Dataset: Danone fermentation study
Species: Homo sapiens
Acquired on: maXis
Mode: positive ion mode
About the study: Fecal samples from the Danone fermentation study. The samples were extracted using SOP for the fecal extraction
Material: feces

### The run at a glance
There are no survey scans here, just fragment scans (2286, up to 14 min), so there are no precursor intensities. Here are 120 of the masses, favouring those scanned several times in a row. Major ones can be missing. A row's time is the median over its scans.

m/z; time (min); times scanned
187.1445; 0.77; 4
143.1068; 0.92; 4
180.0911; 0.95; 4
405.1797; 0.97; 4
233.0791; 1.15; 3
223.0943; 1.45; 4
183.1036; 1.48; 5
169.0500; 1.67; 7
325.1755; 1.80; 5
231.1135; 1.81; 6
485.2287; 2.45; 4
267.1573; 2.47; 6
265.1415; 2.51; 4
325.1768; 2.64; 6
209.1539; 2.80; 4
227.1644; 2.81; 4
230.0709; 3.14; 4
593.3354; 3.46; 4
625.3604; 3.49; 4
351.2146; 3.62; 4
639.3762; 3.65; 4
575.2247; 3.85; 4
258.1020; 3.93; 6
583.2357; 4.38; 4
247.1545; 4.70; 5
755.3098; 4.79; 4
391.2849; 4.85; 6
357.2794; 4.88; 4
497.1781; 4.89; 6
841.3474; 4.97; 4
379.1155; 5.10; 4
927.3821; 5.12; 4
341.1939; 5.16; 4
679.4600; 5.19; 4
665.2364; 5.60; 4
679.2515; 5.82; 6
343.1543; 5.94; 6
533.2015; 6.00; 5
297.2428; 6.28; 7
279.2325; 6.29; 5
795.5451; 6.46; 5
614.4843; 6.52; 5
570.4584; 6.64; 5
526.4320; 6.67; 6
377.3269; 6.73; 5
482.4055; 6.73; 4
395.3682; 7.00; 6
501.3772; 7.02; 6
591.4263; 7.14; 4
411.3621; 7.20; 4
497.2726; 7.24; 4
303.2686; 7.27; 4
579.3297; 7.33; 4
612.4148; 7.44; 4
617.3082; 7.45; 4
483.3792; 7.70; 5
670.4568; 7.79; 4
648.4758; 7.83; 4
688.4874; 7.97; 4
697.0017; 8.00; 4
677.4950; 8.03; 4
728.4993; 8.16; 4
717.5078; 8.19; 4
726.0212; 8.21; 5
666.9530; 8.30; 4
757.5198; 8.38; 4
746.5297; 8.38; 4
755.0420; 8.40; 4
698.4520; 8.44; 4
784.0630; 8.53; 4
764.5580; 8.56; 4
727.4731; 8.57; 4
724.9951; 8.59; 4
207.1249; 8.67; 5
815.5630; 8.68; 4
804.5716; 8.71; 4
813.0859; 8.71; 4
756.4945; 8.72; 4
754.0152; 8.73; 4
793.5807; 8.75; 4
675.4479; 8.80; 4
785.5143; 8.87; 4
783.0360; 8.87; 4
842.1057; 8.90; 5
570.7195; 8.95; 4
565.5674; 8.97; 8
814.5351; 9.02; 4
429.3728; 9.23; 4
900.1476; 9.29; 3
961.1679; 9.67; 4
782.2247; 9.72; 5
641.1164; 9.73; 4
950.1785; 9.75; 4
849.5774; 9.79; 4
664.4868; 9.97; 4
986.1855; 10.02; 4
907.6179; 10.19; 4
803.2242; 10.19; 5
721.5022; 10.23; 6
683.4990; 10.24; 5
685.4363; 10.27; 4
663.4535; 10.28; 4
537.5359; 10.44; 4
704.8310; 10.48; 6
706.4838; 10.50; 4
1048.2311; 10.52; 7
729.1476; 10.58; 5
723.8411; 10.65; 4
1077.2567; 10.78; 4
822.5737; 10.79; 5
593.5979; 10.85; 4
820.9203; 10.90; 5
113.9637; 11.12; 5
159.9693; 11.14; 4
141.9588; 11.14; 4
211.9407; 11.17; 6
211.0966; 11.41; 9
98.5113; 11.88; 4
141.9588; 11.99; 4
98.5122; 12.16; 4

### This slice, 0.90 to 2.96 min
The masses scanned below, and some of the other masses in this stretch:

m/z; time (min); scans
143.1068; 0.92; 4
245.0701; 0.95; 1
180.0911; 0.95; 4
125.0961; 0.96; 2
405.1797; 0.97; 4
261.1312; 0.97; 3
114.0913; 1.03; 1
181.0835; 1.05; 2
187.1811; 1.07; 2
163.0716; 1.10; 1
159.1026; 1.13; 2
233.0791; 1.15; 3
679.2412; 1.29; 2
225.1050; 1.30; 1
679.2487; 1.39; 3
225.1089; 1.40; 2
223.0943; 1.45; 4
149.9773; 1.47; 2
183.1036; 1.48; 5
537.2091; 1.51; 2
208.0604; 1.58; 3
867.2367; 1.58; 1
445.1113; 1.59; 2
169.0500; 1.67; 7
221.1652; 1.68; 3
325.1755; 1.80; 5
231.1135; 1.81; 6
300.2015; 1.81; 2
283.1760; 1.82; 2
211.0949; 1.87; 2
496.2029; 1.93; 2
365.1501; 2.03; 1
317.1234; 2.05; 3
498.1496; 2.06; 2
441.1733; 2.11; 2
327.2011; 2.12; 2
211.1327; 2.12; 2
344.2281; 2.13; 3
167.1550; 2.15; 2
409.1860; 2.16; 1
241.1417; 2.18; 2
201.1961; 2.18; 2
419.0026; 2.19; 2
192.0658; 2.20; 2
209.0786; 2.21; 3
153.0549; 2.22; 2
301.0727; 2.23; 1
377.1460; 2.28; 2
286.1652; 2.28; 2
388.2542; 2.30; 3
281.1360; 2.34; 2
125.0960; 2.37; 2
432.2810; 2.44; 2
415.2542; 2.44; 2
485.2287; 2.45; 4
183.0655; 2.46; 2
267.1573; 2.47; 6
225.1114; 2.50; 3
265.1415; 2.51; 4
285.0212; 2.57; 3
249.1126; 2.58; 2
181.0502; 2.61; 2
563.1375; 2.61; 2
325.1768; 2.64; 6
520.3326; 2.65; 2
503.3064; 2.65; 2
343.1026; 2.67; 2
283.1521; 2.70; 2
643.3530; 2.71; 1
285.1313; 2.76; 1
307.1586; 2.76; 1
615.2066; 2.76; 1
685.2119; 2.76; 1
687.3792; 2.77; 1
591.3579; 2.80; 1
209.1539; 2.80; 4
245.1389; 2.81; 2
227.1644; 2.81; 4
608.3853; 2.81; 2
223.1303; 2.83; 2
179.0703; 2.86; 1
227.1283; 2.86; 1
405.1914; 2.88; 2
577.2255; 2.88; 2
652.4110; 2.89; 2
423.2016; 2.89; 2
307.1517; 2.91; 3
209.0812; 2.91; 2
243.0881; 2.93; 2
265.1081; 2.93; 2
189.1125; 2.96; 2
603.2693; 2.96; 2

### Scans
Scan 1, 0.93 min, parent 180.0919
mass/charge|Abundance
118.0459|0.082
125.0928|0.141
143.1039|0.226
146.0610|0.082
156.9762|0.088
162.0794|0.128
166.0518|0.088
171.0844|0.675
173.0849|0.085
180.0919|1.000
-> No annotation.

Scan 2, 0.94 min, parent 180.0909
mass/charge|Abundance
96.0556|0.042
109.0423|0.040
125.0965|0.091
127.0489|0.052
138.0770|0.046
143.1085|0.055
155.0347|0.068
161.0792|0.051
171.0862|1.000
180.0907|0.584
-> Unknown.

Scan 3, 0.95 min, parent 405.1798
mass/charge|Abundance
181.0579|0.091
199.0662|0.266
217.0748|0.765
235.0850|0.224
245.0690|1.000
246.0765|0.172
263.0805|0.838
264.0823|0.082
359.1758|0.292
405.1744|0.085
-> Tentative composition C24H25N2O4+. This scan alone may not settle the call. Confidence 0.70.
Annotated peaks:
359.1758: C23H23N2O2+ (loss of CH2O2)
263.0805: C16H11N2O2+
246.0765: C13H12NO4+
245.0690: C13H11NO4+•
235.0850: C12H13NO4+•
217.0748: C15H9N2+

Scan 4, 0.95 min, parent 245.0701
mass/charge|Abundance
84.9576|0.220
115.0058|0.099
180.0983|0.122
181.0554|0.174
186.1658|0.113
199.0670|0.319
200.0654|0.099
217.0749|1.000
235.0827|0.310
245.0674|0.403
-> Likely metal adduct ion. This scan alone may not settle the call. Confidence 0.80.

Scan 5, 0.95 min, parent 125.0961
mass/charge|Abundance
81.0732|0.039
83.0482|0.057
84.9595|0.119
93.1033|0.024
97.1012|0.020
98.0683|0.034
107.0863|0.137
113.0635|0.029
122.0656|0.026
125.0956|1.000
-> The ion is C8H13O+. This scan alone may not settle the call.

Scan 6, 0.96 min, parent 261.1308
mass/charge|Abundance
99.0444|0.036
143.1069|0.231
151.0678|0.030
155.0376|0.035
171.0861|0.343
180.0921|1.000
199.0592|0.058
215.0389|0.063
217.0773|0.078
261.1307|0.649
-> Tentative composition C10H22NaO6+. Another ion of the same compound would help confirm this.

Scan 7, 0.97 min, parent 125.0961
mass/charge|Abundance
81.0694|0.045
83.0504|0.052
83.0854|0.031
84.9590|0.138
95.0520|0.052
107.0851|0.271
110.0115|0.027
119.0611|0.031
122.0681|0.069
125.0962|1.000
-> The ion is C8H13O+. This scan alone may not settle the call.

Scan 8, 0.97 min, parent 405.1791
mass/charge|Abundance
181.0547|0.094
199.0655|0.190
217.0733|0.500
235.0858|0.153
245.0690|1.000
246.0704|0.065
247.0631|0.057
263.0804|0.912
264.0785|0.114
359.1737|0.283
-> Tentative composition C24H25N2O4+. This scan alone may not settle the call. Confidence 0.73.
Annotated peaks:
359.1737: C23H23N2O2+ (loss of CH2O2)
264.0785: C17H12O3+•
263.0804: C16H11N2O2+
245.0690: C13H11NO4+•
235.0858: C15H11N2O+
217.0733: C12H11NO3+•

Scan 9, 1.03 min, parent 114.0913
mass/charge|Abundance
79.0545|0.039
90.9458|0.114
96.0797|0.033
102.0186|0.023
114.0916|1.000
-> The ion is C6H12NO+.

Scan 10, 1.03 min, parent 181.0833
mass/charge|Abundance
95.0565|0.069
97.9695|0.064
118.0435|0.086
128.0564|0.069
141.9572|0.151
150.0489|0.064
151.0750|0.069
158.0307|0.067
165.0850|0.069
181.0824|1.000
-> The ion is C8H14NaO3+. Another ion of the same compound would help confirm this.

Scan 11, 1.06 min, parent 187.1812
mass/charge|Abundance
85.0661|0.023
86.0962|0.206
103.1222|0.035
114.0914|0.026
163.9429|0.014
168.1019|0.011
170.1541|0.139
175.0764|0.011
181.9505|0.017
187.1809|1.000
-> C10H23N2O+; most likely C10H22N2O as [M+H]+. No structure assigned. This scan alone may not settle the call. Confidence 0.92.
Annotated peaks:
187.1809: C10H23N2O+ precursor
170.1541: C10H20NO+ (loss of NH3)
114.0914: C6H12NO+ (loss of C4H11N)
103.1222: C5H15N2+ (loss of C5H8O)
86.0962: C5H12N+
Structure candidates for C10H22N2O [M+H]+, most likely first:
0.12 C5:0 Cadaverine, CCCCC(=O)NCCCCCN (in silico)
0.88 other

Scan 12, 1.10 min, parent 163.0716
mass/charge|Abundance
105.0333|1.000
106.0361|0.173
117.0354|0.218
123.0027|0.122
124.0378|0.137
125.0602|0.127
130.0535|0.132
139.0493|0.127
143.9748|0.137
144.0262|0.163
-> Small ions: 125.0602 C7H9O2+.

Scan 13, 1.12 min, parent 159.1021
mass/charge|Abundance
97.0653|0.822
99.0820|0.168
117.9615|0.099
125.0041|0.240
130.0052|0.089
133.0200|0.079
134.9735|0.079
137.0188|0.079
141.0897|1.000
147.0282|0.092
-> The ion is C8H15O3+. This scan alone may not settle the call.

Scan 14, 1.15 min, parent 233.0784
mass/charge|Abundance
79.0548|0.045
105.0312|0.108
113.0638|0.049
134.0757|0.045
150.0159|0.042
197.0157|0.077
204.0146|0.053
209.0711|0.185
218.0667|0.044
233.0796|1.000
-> Tentative composition C11H14NaO4+. This scan alone may not settle the call.

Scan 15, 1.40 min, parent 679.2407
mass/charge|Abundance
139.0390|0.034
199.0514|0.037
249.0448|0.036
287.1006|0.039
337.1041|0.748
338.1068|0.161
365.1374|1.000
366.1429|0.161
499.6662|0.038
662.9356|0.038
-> C35H35N8O5S+; most likely C35H34N8O5S as [M+H]+. No structure assigned. This scan alone may not settle the call. Confidence 0.72.
Structure candidates for C35H34N8O5S [M+H]+, most likely first:
0.22 [C-]#[N+]C(=Cc1cc2c(s1)-c1ccc(N(C)CCOC(=O)NCc3ccc(COc4nc(N)nc5nc[nH]c45)cc3)cc1C2(C)C)C(=O)OC
0.08 COC(=O)C(C#N)=Cc1cc2c(s1)-c1ccc(N(C)CCOC(=O)NCc3ccc(COc4nc(N)nc5nc[nH]c45)cc3)cc1C2(C)C
0.70 other

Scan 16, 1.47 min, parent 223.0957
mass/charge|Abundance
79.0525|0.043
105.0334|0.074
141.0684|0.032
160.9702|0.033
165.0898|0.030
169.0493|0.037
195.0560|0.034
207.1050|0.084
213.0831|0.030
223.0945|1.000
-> Not annotated.

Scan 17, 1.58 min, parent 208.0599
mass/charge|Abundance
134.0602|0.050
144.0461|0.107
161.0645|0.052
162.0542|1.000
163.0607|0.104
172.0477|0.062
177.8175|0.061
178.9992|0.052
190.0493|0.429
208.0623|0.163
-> C10H10NO4+; most likely C10H9NO4 as [M+H]+. No structure assigned. This scan alone may not settle the call. Confidence 0.92.
Annotated peaks:
208.0623: C10H10NO4+ precursor
190.0493: C10H8NO3+ (loss of H2O)
162.0542: C9H8NO2+ (loss of CH2O2)
134.0602: C8H8NO+ (loss of C2H2O3)

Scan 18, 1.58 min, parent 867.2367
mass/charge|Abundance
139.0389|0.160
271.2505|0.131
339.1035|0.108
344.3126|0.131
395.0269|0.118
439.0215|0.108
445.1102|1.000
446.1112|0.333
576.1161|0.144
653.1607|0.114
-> Tentative composition C40H44NaO20+. This scan alone may not settle the call. Confidence 0.87.
Annotated peaks:
653.1607: C34H30NaO12+
445.1102: C20H22NaO10+
139.0389: C7H7O3+

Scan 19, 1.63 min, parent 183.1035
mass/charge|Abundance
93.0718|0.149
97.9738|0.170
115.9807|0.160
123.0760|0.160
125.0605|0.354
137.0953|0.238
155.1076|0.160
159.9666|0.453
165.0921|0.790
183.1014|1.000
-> Precursor loses H2O to 165.0921, CO to 155.1076. Small ions: 125.0605 C7H9O2+.

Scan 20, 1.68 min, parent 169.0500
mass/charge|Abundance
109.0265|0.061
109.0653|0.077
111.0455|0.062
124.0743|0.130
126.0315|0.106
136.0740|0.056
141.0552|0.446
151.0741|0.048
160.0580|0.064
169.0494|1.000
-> C8H9O4+; most likely C8H8O4 as [M+H]+. No structure assigned. Confidence 0.88.
Annotated peaks:
169.0494: C8H9O4+ precursor
141.0552: C7H9O3+ (loss of CO)
126.0315: C6H6O3+•

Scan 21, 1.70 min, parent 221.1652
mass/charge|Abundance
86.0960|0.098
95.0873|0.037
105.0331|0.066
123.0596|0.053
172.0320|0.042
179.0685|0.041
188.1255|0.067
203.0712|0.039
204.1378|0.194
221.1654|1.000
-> Tentative composition C13H21N2O+.

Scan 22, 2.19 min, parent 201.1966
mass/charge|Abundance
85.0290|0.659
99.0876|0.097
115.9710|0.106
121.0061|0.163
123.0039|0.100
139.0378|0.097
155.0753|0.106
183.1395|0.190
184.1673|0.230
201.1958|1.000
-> Tentative composition C11H25N2O+. This scan alone may not settle the call.

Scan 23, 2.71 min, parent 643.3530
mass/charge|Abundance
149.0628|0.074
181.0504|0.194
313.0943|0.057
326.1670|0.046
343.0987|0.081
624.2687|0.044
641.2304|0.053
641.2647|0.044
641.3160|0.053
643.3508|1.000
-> Tentative composition C27H56NaO15+. Another ion of the same compound would help confirm this.

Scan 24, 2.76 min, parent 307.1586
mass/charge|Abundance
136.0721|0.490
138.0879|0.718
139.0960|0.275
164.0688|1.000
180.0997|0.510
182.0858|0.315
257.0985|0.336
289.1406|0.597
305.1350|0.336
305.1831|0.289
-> No annotation.

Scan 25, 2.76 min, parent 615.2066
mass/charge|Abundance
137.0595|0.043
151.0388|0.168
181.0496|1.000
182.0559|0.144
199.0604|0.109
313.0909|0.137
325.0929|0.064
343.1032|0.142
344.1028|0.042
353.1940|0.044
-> Tentative composition C31H35O13+. Confidence 0.89. Class: Tannins.
Annotated peaks:
353.1940: C19H29O6+
343.1032: C15H19O9+
325.0929: C15H17O8+
313.0909: C14H17O8+
199.0604: C9H11O5+
181.0496: C9H9O4+
151.0388: C8H7O3+
137.0595: C8H9O2+

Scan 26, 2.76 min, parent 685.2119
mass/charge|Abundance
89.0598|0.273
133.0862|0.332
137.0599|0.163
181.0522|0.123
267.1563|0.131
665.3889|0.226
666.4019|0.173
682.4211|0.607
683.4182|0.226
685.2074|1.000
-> Small ions: 133.0862 C6H13O3+, 89.0598 C4H9O2+. Possible markers: 133.0862 (polyethylene glycol unit), 89.0598 (polyethylene glycol unit).

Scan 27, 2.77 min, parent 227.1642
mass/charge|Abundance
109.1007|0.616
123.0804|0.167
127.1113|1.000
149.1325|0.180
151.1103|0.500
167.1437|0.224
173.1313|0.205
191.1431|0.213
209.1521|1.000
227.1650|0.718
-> C13H23O3+; most likely C13H22O3 as [M+H]+. No structure assigned. Confidence 0.86.
Annotated peaks:
227.1650: C13H23O3+ precursor
191.1431: C13H19O+ (loss of 2 H2O)
167.1437: C11H19O+ (loss of C2H4O2)
149.1325: C11H17+ (loss of C2H6O3)
127.1113: C8H15O+
123.0804: C8H11O+
109.1007: C8H13+
Structure candidates for C13H22O3 [M+H]+, most likely first:
0.19 6,6-dimethyl-2,5,10-undecanetrione, CC(=O)CCCC(C)(C)C(=O)CCC(C)=O
0.81 other

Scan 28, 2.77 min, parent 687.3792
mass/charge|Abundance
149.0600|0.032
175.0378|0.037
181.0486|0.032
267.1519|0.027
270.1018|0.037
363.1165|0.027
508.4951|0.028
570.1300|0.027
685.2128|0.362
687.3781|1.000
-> Tentative composition C29H60NaO16+. Another ion of the same compound would help confirm this.

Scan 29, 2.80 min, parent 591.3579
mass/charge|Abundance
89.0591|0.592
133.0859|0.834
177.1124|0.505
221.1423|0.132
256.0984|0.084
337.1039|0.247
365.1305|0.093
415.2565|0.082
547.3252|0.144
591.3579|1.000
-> Likely HO-PEG13-OH, OCCOCCOCCOCCOCCOCCOCCOCCOCCOCCOCCOCCOCCO (C26H54O14, [M+H]+). Confidence 0.83. Class: Organooxygen compounds.
Annotated peaks:
591.3579: C26H55O14+ precursor
365.1305: C11H25O13+
177.1124: C8H17O4+ (*CCOCCOCCOCCO)
133.0859: C6H13O3+ (*CCOCCOCCO)
89.0591: C4H9O2+ (*CCOCCO)
Structure candidates for C26H54O14 [M+H]+, most likely first:
0.83 HO-PEG13-OH, OCCOCCOCCOCCOCCOCCOCCOCCOCCOCCOCCOCCOCCO
0.17 other

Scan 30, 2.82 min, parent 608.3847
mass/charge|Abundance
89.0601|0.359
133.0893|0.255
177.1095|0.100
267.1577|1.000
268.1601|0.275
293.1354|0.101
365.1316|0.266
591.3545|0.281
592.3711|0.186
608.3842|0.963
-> Appears at about the same time as scan 29, and together they fit one molecule, C26H54O14, as [M+H]+ there and [M+NH4]+ here. So this ion is probably C26H58NO14+.
Annotated peaks:
608.3842: C26H58NO14+ precursor
267.1577: C15H23O4+
89.0601: C4H9O2+

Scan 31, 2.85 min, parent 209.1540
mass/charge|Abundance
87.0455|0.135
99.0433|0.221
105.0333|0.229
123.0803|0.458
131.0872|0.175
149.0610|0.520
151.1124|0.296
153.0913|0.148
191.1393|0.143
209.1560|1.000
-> Elutes with scan 27, and together they fit one molecule, C13H22O3, as [M+H]+ there and [M+H-H2O]+ here. Without that clue: Precursor loses C4H8 to 153.0913. Small ions: 151.1124 C10H15O+.

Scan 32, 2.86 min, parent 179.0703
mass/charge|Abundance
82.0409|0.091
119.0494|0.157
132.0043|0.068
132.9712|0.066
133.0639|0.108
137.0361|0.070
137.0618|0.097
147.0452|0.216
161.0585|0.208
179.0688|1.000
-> Precursor loses CH4O to 147.0452, CH2O2 to 133.0639, C2H4O2 to 119.0494.

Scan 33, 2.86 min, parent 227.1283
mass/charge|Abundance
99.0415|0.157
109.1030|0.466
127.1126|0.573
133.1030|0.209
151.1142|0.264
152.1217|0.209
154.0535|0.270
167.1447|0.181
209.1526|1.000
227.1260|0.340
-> The ion is C12H19O4+. This scan alone may not settle the call. Much of the strong signal is not assigned to this ion.

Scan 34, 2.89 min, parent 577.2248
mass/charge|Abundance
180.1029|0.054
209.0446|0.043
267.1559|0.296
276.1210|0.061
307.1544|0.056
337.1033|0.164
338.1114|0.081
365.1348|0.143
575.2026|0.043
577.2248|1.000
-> Tentative composition C27H38NaO12+. This scan alone may not settle the call. Confidence 0.82.
Annotated peaks:
577.2248: C27H38NaO12+ precursor
365.1348: C20H22NaO5+
338.1114: C18H19NaO5+•
337.1033: C18H18NaO5+
307.1544: C17H23O5+
267.1559: C13H24NaO4+
209.0446: C10H9O5+

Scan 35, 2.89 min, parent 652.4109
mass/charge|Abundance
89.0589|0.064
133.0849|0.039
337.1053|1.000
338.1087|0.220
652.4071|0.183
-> Tentative composition C28H62NO15+.

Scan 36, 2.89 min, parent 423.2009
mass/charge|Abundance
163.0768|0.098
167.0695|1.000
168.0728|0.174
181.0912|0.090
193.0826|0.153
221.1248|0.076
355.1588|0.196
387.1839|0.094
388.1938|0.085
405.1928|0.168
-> C22H31O8+; most likely C22H30O8 as [M+H]+. No structure assigned. Confidence 0.82.
Annotated peaks:
405.1928: C22H29O7+ (loss of H2O)
167.0695: C9H11O3+
Structure candidates for C22H30O8 [M+H]+, most likely first:
0.33 5,5'-Dimethoxysecoisolariciresinol, COc1cc(CC(CO)C(CO)Cc2cc(OC)c(O)c(OC)c2)cc(OC)c1O
0.03 COc1cc(O)c(C(O)C(C)C(CO)Cc2cc(O)c(OC)c(OC)c2)cc1OC (in silico)
0.64 other

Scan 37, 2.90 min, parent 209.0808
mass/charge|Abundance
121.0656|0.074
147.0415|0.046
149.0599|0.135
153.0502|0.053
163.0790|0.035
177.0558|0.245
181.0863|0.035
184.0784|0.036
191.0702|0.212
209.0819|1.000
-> The ion is C11H13O4+. This scan alone may not settle the call.

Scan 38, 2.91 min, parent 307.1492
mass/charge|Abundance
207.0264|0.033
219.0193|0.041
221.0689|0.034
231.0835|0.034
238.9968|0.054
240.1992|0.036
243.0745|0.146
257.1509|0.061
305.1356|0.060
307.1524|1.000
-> No annotation.

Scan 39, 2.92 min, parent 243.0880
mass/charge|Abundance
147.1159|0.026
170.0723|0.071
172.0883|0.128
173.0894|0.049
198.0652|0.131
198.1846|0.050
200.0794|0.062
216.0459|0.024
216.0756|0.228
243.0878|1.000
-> [M+H]+ of C12H10N4O2; best candidate, uncertain: lumichrome, Cc1cc2nc3[nH]c(=O)[nH]c(=O)c3nc2cc1C.

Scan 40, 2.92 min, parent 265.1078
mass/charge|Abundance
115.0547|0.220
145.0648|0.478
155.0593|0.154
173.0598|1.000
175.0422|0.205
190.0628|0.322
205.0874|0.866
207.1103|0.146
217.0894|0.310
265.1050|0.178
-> The ion is C14H17O5+. This scan alone may not settle the call. Confidence 0.94.
Annotated peaks:
265.1050: C14H17O5+ precursor
190.0628: C11H10O3+•
173.0598: C11H9O2+ (loss of C3H8O3)
145.0648: C10H9O+
115.0547: C9H7+

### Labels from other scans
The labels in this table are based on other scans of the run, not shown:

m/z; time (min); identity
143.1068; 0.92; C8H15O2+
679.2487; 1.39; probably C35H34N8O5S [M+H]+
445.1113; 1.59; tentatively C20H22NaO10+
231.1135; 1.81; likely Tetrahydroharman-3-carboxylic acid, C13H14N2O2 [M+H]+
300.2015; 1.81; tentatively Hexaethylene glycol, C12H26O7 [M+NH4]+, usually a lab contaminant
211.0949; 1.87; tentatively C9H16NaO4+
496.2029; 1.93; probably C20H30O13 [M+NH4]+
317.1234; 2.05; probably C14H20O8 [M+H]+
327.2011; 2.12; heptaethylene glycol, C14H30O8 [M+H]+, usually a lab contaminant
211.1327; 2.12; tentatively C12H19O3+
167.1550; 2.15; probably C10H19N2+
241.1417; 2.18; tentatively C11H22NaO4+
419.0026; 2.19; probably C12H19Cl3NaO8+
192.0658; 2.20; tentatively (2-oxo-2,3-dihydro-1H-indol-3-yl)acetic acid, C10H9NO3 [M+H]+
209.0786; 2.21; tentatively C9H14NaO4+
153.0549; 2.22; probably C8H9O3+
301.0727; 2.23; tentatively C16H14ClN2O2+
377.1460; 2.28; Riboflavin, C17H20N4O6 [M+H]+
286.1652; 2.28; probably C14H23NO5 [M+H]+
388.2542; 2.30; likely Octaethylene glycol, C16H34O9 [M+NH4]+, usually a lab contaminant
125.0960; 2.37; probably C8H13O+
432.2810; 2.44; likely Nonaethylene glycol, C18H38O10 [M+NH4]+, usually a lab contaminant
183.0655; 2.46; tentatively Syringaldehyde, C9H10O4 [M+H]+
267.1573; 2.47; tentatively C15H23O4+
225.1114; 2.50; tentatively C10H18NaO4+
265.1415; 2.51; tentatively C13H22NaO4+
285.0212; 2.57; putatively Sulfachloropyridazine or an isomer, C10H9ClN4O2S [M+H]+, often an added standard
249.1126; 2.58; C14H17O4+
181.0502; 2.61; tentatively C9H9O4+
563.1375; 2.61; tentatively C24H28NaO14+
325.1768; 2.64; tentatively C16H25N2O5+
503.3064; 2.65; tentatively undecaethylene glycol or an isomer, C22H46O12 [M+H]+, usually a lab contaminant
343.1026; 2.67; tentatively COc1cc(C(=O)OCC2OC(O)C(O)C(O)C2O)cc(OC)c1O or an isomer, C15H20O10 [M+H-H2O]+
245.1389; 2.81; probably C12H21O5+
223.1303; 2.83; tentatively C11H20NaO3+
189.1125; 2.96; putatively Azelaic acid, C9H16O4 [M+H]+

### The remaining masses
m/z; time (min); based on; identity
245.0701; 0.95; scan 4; probably a metal adduct ion
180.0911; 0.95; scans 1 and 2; not assigned
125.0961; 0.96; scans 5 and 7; probably C8H13O+
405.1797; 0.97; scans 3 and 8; tentatively C24H25N2O4+
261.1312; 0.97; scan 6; tentatively C10H22NaO6+
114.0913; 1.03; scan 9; probably C6H12NO+
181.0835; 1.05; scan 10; probably C8H14NaO3+
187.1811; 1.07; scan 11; probably C10H22N2O [M+H]+
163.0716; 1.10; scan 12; not assigned
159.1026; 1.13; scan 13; probably C8H15O3+
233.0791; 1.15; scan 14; tentatively C11H14NaO4+
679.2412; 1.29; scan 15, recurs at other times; probably C35H34N8O5S [M+H]+ (perhaps background, or a peak's tail)
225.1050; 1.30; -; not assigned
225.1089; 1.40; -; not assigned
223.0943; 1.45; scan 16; not assigned
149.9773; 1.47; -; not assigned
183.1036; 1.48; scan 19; not assigned
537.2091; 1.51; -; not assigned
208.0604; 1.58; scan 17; probably C10H9NO4 [M+H]+
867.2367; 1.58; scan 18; tentatively C40H44NaO20+
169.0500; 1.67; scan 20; probably C8H8O4 [M+H]+
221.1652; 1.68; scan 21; tentatively C13H21N2O+
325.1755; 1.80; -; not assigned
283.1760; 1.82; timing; probably [M+H]+ of the molecule that gives 300.2015 (tentatively Hexaethylene glycol), usually a lab contaminant
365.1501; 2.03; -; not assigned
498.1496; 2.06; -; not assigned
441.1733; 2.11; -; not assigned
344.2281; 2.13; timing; probably [M+NH4]+ of the molecule that gives 327.2011 (heptaethylene glycol), usually a lab contaminant
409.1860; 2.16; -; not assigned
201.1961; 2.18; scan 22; tentatively C11H25N2O+
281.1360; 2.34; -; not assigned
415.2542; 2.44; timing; probably [M+H]+ of the molecule that gives 432.2810 (likely Nonaethylene glycol), usually a lab contaminant
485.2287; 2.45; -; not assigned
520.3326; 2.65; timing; probably [M+NH4]+ of the molecule that gives 503.3064 (tentatively undecaethylene glycol or an isomer), usually a lab contaminant
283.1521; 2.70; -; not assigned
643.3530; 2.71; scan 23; tentatively C27H56NaO15+
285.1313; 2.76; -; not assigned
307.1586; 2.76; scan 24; not assigned
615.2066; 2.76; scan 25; tentatively C31H35O13+
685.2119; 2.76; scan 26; not assigned
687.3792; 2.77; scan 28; tentatively C29H60NaO16+
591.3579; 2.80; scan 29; likely HO-PEG13-OH, C26H54O14 [M+H]+, usually a lab contaminant
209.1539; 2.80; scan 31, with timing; probably [M+H-H2O]+ of the molecule that gives 227.1644 (C13H22O3)
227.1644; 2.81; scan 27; probably C13H22O3 [M+H]+
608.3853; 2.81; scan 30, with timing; probably [M+NH4]+ of the molecule that gives 591.3579 (likely HO-PEG13-OH), usually a lab contaminant
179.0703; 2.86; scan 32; not assigned
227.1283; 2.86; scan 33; probably C12H19O4+ (the spectrum may be mixed)
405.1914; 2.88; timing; probably [M+H-H2O]+ of the molecule that gives 423.2016 (C22H30O8)
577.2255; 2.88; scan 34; tentatively C27H38NaO12+
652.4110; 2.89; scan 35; tentatively C28H62NO15+
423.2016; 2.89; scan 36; probably C22H30O8 [M+H]+
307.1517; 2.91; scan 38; not assigned
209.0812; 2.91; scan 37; probably C11H13O4+
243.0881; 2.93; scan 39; tentatively lumichrome, C12H10N4O2 [M+H]+
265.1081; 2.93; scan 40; probably C14H17O5+
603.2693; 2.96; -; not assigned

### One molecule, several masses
- At 1.81 min, 2 masses probably come from one molecule, tentatively Hexaethylene glycol (C12H26O7), usually a lab contaminant: 300.2015 [M+NH4]+ and 283.1760 [M+H]+.
- At 2.12 min, 2 masses probably come from one molecule, heptaethylene glycol (C14H30O8), usually a lab contaminant: 327.2011 [M+H]+ and 344.2281 [M+NH4]+.
- At 2.44 min, 2 masses probably come from one molecule, likely Nonaethylene glycol (C18H38O10), usually a lab contaminant: 432.2810 [M+NH4]+ and 415.2542 [M+H]+.
- At 2.65 min, 2 masses probably come from one molecule, tentatively undecaethylene glycol or an isomer (C22H46O12), usually a lab contaminant: 503.3064 [M+H]+ and 520.3326 [M+NH4]+.
- At 2.80 min, 2 masses probably come from one molecule, likely HO-PEG13-OH (C26H54O14), usually a lab contaminant: 591.3579 [M+H]+ and 608.3853 [M+NH4]+.
- At 2.81 min, 2 masses probably come from one molecule, C13H22O3: 227.1644 [M+H]+ and 209.1539 [M+H-H2O]+.
- At 2.89 min, 2 masses probably come from one molecule, C22H30O8: 423.2016 [M+H]+ and 405.1914 [M+H-H2O]+.